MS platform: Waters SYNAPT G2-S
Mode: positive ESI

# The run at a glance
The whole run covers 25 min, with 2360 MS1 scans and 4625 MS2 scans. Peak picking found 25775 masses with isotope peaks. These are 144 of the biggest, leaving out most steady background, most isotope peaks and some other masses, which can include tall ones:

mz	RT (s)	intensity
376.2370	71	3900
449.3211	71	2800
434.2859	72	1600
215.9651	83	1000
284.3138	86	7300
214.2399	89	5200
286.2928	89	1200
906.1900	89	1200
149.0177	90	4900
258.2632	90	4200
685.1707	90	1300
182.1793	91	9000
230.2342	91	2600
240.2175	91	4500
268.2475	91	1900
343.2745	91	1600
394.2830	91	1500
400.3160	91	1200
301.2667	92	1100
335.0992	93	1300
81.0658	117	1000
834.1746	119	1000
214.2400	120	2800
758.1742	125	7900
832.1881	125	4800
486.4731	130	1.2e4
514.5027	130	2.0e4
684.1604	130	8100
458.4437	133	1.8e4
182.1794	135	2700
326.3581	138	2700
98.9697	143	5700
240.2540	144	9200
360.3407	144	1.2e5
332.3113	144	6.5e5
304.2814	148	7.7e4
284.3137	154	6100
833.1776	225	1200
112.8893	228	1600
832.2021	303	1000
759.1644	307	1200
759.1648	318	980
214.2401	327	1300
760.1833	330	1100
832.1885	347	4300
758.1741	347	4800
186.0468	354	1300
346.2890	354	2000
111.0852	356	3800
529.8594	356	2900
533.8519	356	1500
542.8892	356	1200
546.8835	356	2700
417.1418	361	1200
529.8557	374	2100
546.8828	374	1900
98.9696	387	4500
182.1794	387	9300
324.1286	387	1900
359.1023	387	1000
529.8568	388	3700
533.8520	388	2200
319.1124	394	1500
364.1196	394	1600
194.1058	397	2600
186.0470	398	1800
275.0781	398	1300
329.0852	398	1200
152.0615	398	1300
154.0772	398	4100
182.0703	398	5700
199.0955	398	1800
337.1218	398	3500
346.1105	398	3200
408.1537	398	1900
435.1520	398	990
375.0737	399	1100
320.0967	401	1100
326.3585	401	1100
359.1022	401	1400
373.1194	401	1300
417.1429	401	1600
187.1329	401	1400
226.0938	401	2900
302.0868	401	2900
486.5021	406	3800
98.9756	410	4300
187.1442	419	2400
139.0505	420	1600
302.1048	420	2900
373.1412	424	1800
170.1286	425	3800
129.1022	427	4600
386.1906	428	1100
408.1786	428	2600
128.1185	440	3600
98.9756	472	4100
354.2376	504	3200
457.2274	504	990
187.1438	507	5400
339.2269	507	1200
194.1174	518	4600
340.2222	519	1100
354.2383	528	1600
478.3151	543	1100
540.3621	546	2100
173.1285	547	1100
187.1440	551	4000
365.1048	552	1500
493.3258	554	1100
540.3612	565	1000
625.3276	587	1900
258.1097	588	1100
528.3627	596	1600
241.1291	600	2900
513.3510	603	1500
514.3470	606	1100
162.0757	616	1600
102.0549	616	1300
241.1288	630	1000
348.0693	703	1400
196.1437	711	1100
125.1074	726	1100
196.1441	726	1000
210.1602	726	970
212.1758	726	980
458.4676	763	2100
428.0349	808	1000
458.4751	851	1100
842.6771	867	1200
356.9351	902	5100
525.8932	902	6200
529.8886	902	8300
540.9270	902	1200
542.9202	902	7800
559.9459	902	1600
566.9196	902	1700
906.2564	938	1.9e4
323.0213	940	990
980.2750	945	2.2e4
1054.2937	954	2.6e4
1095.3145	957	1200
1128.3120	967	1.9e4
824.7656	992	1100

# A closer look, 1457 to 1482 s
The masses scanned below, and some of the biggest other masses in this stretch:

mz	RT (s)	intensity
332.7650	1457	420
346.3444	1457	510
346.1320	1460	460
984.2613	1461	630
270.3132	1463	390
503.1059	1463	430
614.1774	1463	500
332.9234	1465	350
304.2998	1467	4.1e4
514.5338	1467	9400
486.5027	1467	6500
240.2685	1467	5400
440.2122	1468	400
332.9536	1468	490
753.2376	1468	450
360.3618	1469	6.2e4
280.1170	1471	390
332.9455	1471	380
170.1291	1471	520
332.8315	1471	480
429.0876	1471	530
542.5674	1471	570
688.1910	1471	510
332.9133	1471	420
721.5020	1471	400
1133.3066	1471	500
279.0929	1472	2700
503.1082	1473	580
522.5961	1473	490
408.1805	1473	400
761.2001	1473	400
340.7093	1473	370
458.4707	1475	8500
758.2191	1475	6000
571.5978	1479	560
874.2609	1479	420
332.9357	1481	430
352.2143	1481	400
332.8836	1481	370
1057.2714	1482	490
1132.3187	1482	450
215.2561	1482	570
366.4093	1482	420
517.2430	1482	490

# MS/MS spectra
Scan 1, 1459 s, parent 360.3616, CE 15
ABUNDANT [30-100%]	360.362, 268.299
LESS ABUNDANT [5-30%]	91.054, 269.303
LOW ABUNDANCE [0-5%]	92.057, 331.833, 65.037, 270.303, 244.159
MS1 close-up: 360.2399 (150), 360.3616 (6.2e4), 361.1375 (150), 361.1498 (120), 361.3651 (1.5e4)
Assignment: [M]+ of C25H46N; probably Cetalkonium, CCCCCCCCCCCCCCCC[N+](C)(C)Cc1ccccc1 or a near isomer. Confidence 0.80.
Assigned peaks:
91.054 C7H7+
268.299 C18H38N+
360.362 C25H46N+ (precursor)

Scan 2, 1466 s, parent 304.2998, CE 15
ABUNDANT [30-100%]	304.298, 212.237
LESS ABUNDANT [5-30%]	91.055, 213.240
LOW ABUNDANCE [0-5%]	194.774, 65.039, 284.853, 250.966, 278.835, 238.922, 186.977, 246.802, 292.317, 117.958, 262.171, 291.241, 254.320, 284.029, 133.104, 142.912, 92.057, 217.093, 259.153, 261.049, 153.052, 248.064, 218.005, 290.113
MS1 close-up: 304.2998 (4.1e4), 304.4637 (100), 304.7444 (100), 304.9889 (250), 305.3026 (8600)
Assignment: [M]+ of C21H38N; probably Benzododecinium, CCCCCCCCCCCC[N+](C)(C)Cc1ccccc1 or a near isomer. Confidence 0.88. Class: Benzene and substituted derivatives. A better scan would help confirm this.
Assigned peaks:
65.039 C5H5+
91.055 C7H7+
212.237 C14H30N+
304.298 C21H38N+ (precursor)

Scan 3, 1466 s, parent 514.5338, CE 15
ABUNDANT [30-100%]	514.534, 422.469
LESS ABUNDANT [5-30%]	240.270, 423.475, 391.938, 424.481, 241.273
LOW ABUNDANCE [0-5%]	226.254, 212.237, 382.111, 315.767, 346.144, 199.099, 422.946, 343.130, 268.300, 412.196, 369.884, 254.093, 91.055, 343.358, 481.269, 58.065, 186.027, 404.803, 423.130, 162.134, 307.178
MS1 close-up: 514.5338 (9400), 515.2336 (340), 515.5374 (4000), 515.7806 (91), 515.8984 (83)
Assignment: [M]+ of C36H68N; a weak lead is benzyl-methyl-di(tetradecyl)azanium, CCCCCCCCCCCCCC[N+](C)(CCCCCCCCCCCCCC)Cc1ccccc1 or something close to it. Confidence 0.51. Class: Benzene and substituted derivatives.
Structure candidates for C36H68N [M]+, most likely first:
benzyl-methyl-di(tetradecyl)azanium, CCCCCCCCCCCCCC[N+](C)(CCCCCCCCCCCCCC)Cc1ccccc1 37%
CCCCCCCCCCCCCCC[N+](C)(CCCCCCCCCCCCC)Cc1ccccc1 (in silico) 5%
something else 58%
Assigned peaks:
212.237 C14H30N+
226.254 C15H32N+
240.270 C16H34N+
422.469 C29H60N+
514.534 C36H68N+ (precursor)

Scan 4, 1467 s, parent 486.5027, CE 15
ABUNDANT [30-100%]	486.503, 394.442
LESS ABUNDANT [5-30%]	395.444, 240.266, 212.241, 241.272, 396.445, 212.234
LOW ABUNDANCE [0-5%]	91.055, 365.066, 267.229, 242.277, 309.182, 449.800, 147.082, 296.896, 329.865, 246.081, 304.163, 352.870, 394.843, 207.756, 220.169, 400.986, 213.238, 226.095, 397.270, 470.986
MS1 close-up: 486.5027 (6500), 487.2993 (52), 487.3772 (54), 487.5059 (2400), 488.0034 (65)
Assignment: Likely formula C34H64N ([M]+, ion C34H64N+). Confidence 0.89. Class: Benzene and substituted derivatives. A better scan would help confirm this.
Structure candidates for C34H64N [M]+, most likely first:
CCCCCCCCCCCCCC[N+](C)(CCCCCCCCCCCC)Cc1ccccc1 (in silico) 14%
benzyl-methyl-di(tridecyl)azanium, CCCCCCCCCCCCC[N+](C)(CCCCCCCCCCCCC)Cc1ccccc1 5%
something else 81%
Assigned peaks:
91.055 C7H7+
240.266 C16H34N+
394.442 C27H56N+
486.503 C34H64N+ (precursor)

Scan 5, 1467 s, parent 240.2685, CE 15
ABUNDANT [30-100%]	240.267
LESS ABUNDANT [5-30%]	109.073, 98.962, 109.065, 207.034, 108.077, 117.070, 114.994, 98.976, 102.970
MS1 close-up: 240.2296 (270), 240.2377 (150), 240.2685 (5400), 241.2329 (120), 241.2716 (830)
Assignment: The ion is C16H34N+. Possibly formed in the source.

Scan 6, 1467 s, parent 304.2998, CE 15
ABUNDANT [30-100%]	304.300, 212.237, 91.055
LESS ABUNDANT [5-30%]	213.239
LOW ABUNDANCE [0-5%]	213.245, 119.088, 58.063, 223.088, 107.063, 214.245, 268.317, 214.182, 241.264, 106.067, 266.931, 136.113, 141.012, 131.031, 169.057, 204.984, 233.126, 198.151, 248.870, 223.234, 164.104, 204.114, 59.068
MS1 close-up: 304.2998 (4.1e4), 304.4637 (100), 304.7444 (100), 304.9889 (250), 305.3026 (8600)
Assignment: [M]+ of C21H38N; a weak lead is Benzododecinium, CCCCCCCCCCCC[N+](C)(C)Cc1ccccc1 or something close to it. Confidence 0.63. Class: Benzene and substituted derivatives.
Assigned peaks:
91.055 C7H7+
212.237 C14H30N+
304.300 C21H38N+ (precursor)

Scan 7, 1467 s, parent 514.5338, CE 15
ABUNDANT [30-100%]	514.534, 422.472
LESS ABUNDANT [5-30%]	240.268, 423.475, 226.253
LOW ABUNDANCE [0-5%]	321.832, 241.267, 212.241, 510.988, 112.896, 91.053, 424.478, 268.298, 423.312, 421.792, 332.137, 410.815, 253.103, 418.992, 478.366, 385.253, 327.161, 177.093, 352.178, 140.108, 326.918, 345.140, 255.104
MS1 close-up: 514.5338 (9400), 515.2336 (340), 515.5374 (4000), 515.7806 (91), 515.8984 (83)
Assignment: [M]+ of C36H68N; a weak lead is benzyl-methyl-di(tetradecyl)azanium, CCCCCCCCCCCCCC[N+](C)(CCCCCCCCCCCCCC)Cc1ccccc1 or something close to it. Confidence 0.51. Class: Benzene and substituted derivatives.
Structure candidates for C36H68N [M]+, most likely first:
benzyl-methyl-di(tetradecyl)azanium, CCCCCCCCCCCCCC[N+](C)(CCCCCCCCCCCCCC)Cc1ccccc1 37%
CCCCCCCCCCCCCCC[N+](C)(CCCCCCCCCCCCC)Cc1ccccc1 (in silico) 5%
something else 58%
Assigned peaks:
91.053 C7H7+
226.253 C15H32N+
240.268 C16H34N+
422.472 C29H60N+
514.534 C36H68N+ (precursor)

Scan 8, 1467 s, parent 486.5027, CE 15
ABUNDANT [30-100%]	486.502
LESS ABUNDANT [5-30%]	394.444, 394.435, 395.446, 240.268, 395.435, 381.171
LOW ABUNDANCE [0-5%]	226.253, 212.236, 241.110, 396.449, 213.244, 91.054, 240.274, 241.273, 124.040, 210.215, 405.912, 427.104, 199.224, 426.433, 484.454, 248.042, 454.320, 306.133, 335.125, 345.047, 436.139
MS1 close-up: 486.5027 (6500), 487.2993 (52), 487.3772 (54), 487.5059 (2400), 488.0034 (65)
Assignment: Likely formula C34H64N ([M]+, ion C34H64N+). Confidence 0.83. Class: Benzene and substituted derivatives. A better scan would help confirm this.
Structure candidates for C34H64N [M]+, most likely first:
benzyl-methyl-di(tridecyl)azanium, CCCCCCCCCCCCC[N+](C)(CCCCCCCCCCCCC)Cc1ccccc1 16%
CCCCCCCCCCCCCC[N+](C)(CCCCCCCCCCCC)Cc1ccccc1 (in silico) 12%
something else 72%
Assigned peaks:
91.054 C7H7+
212.236 C14H30N+
226.253 C15H32N+
240.268 C16H34N+
394.435 C27H56N+
486.502 C34H64N+ (precursor)

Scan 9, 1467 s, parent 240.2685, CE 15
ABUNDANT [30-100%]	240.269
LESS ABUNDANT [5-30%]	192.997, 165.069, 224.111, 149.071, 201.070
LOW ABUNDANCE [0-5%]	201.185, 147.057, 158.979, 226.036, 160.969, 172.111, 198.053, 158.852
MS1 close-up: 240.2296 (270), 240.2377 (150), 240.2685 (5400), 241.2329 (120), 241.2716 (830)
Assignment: The ion is C16H34N+. Possibly formed in the source.

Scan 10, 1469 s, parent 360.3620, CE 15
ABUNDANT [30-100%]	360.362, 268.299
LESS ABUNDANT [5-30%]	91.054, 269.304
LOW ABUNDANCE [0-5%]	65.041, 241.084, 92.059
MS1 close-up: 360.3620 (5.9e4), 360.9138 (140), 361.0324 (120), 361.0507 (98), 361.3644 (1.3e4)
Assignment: [M]+ of C25H46N; probably Cetalkonium, CCCCCCCCCCCCCCCC[N+](C)(C)Cc1ccccc1 or a near isomer. Confidence 0.80. Class: Benzene and substituted derivatives.
Assigned peaks:
91.054 C7H7+
268.299 C18H38N+
360.362 C25H46N+ (precursor)

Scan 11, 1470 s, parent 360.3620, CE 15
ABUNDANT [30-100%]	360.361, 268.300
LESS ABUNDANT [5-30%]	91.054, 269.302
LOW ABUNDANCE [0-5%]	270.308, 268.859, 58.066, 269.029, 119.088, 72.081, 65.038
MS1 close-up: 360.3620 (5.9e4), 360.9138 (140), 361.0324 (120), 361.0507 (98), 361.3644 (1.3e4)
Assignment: [M]+ of C25H46N; probably Cetalkonium, CCCCCCCCCCCCCCCC[N+](C)(C)Cc1ccccc1 or a near isomer. Confidence 0.80. Class: Benzene and substituted derivatives.
Assigned peaks:
91.054 C7H7+
268.300 C18H38N+
360.361 C25H46N+ (precursor)

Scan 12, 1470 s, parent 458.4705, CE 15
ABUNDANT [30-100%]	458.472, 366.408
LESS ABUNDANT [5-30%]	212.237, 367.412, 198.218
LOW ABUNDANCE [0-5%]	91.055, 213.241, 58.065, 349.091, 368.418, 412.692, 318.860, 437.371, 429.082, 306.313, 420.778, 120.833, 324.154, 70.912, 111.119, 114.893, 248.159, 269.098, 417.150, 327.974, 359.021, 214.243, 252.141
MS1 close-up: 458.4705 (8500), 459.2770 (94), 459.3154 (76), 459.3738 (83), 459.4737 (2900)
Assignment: [M]+ of C32H60N; probably benzyl-didodecyl-methylazanium, CCCCCCCCCCCC[N+](C)(CCCCCCCCCCCC)Cc1ccccc1 or a near isomer. Confidence 0.74. Class: Benzene and substituted derivatives.
Assigned peaks:
58.065 C3H8N+
91.055 C7H7+
198.218 C13H28N+
212.237 C14H30N+
366.408 C25H52N+
458.472 C32H60N+ (precursor)

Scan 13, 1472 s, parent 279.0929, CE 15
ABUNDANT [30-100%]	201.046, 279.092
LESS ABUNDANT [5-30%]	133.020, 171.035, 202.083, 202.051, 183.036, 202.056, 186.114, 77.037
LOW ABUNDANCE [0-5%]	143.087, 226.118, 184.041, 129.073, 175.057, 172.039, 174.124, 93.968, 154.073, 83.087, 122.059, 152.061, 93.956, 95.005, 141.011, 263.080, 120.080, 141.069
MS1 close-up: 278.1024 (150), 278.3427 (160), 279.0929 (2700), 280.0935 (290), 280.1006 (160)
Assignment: Likely Triphenylphosphine oxide, O=P(c1ccccc1)(c1ccccc1)c1ccccc1 (C18H15OP, [M+H]+). Confidence 0.84. Class: Benzene and substituted derivatives.
Structure candidates for C18H15OP [M+H]+, most likely first:
Triphenylphosphine oxide, O=P(c1ccccc1)(c1ccccc1)c1ccccc1 84%
something else 16%
Assigned peaks:
201.046 C12H10OP+
279.092 C18H16OP+ (precursor)

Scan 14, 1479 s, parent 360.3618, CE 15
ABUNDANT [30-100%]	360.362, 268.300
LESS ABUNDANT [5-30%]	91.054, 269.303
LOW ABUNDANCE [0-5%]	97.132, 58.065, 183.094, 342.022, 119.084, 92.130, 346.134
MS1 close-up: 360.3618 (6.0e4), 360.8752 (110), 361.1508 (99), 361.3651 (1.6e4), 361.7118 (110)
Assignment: [M]+ of C25H46N; probably Cetalkonium, CCCCCCCCCCCCCCCC[N+](C)(C)Cc1ccccc1 or a near isomer. Confidence 0.80. Class: Benzene and substituted derivatives.
Assigned peaks:
91.054 C7H7+
268.300 C18H38N+
360.362 C25H46N+ (precursor)

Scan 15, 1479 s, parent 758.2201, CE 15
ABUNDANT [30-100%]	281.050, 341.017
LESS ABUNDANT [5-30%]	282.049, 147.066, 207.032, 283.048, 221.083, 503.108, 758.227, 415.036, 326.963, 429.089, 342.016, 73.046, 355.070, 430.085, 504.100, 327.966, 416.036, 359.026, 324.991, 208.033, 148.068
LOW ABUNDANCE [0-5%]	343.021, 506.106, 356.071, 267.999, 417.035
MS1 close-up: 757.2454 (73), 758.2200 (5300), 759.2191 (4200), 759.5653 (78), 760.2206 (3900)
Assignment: Likely siloxane background ion. Confidence 0.95.

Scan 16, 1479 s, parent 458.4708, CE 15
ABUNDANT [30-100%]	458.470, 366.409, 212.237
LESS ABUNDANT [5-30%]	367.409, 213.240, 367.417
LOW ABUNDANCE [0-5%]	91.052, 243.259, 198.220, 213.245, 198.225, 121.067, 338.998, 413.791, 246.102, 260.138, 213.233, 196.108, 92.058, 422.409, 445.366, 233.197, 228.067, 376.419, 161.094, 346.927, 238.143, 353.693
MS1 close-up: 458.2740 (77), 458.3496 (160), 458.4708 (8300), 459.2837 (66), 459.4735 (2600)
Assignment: Best ion formula, uncertain: C32H60N+. A better scan would help confirm this. Confidence 0.72.
Structure candidates for C32H60N [M]+, most likely first:
benzyl-didodecyl-methylazanium, CCCCCCCCCCCC[N+](C)(CCCCCCCCCCCC)Cc1ccccc1 24%
something else 76%
Assigned peaks:
198.220 C13H28N+
212.237 C14H30N+
366.409 C25H52N+
458.470 C32H60N+ (precursor)

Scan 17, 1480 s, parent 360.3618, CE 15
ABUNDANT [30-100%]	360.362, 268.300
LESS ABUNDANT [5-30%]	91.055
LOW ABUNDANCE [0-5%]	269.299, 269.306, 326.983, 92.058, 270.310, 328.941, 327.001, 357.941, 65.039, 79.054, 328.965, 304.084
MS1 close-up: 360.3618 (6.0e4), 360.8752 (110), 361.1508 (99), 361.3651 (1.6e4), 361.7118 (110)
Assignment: [M]+ of C25H46N; probably Cetalkonium, CCCCCCCCCCCCCCCC[N+](C)(C)Cc1ccccc1 or a near isomer. Confidence 0.79. Class: Benzene and substituted derivatives.
Assigned peaks:
91.055 C7H7+
268.300 C18H38N+
360.362 C25H46N+ (precursor)

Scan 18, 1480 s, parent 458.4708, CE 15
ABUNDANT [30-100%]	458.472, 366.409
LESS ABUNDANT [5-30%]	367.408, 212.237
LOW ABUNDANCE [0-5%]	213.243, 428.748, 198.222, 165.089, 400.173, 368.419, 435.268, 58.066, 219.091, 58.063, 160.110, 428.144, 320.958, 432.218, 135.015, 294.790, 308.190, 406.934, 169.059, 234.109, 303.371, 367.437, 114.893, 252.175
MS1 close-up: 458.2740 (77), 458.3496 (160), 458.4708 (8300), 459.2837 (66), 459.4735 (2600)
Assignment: Likely formula C32H60N ([M]+, ion C32H60N+). Confidence 0.74.
Structure candidates for C32H60N [M]+, most likely first:
benzyl-didodecyl-methylazanium, CCCCCCCCCCCC[N+](C)(CCCCCCCCCCCC)Cc1ccccc1 38%
something else 62%
Assigned peaks:
198.222 C13H28N+
212.237 C14H30N+
366.409 C25H52N+
458.472 C32H60N+ (precursor)

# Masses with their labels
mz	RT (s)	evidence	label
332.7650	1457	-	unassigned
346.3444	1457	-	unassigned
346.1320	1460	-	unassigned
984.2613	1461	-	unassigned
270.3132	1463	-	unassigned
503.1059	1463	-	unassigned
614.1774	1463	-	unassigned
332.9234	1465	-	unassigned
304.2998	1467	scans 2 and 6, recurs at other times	likely Benzododecinium or an isomer, C21H38N [M]+, usually a lab contaminant (perhaps background, or a peak's tail)
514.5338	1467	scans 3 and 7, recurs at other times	tentatively benzyl-methyl-di(tetradecyl)azanium or an isomer, C36H68N [M]+, usually a lab contaminant (perhaps background, or a peak's tail)
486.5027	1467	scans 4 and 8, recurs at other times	probably C34H64N [M]+ (perhaps background, or a peak's tail)
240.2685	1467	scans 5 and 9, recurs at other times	probably C16H34N+ (perhaps background, or a peak's tail)
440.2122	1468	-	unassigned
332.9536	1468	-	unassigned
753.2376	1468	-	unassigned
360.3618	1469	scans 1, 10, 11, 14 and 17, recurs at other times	likely Cetalkonium or an isomer, C25H46N [M]+, usually a lab contaminant (perhaps background, or a peak's tail)
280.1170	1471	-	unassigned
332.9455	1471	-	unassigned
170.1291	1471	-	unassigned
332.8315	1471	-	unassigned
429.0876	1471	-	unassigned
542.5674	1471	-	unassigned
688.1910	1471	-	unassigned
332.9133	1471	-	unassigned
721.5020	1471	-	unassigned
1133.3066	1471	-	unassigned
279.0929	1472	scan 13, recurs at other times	likely Triphenylphosphine oxide, C18H15OP [M+H]+, usually a lab contaminant (perhaps background, or a peak's tail)
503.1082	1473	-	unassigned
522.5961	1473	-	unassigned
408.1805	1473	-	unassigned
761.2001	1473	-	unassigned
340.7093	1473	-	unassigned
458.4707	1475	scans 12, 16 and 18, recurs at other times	likely benzyl-didodecyl-methylazanium or an isomer, C32H60N [M]+, usually a lab contaminant (perhaps background, or a peak's tail)
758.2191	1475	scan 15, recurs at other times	probably a siloxane background ion (perhaps background, or a peak's tail)
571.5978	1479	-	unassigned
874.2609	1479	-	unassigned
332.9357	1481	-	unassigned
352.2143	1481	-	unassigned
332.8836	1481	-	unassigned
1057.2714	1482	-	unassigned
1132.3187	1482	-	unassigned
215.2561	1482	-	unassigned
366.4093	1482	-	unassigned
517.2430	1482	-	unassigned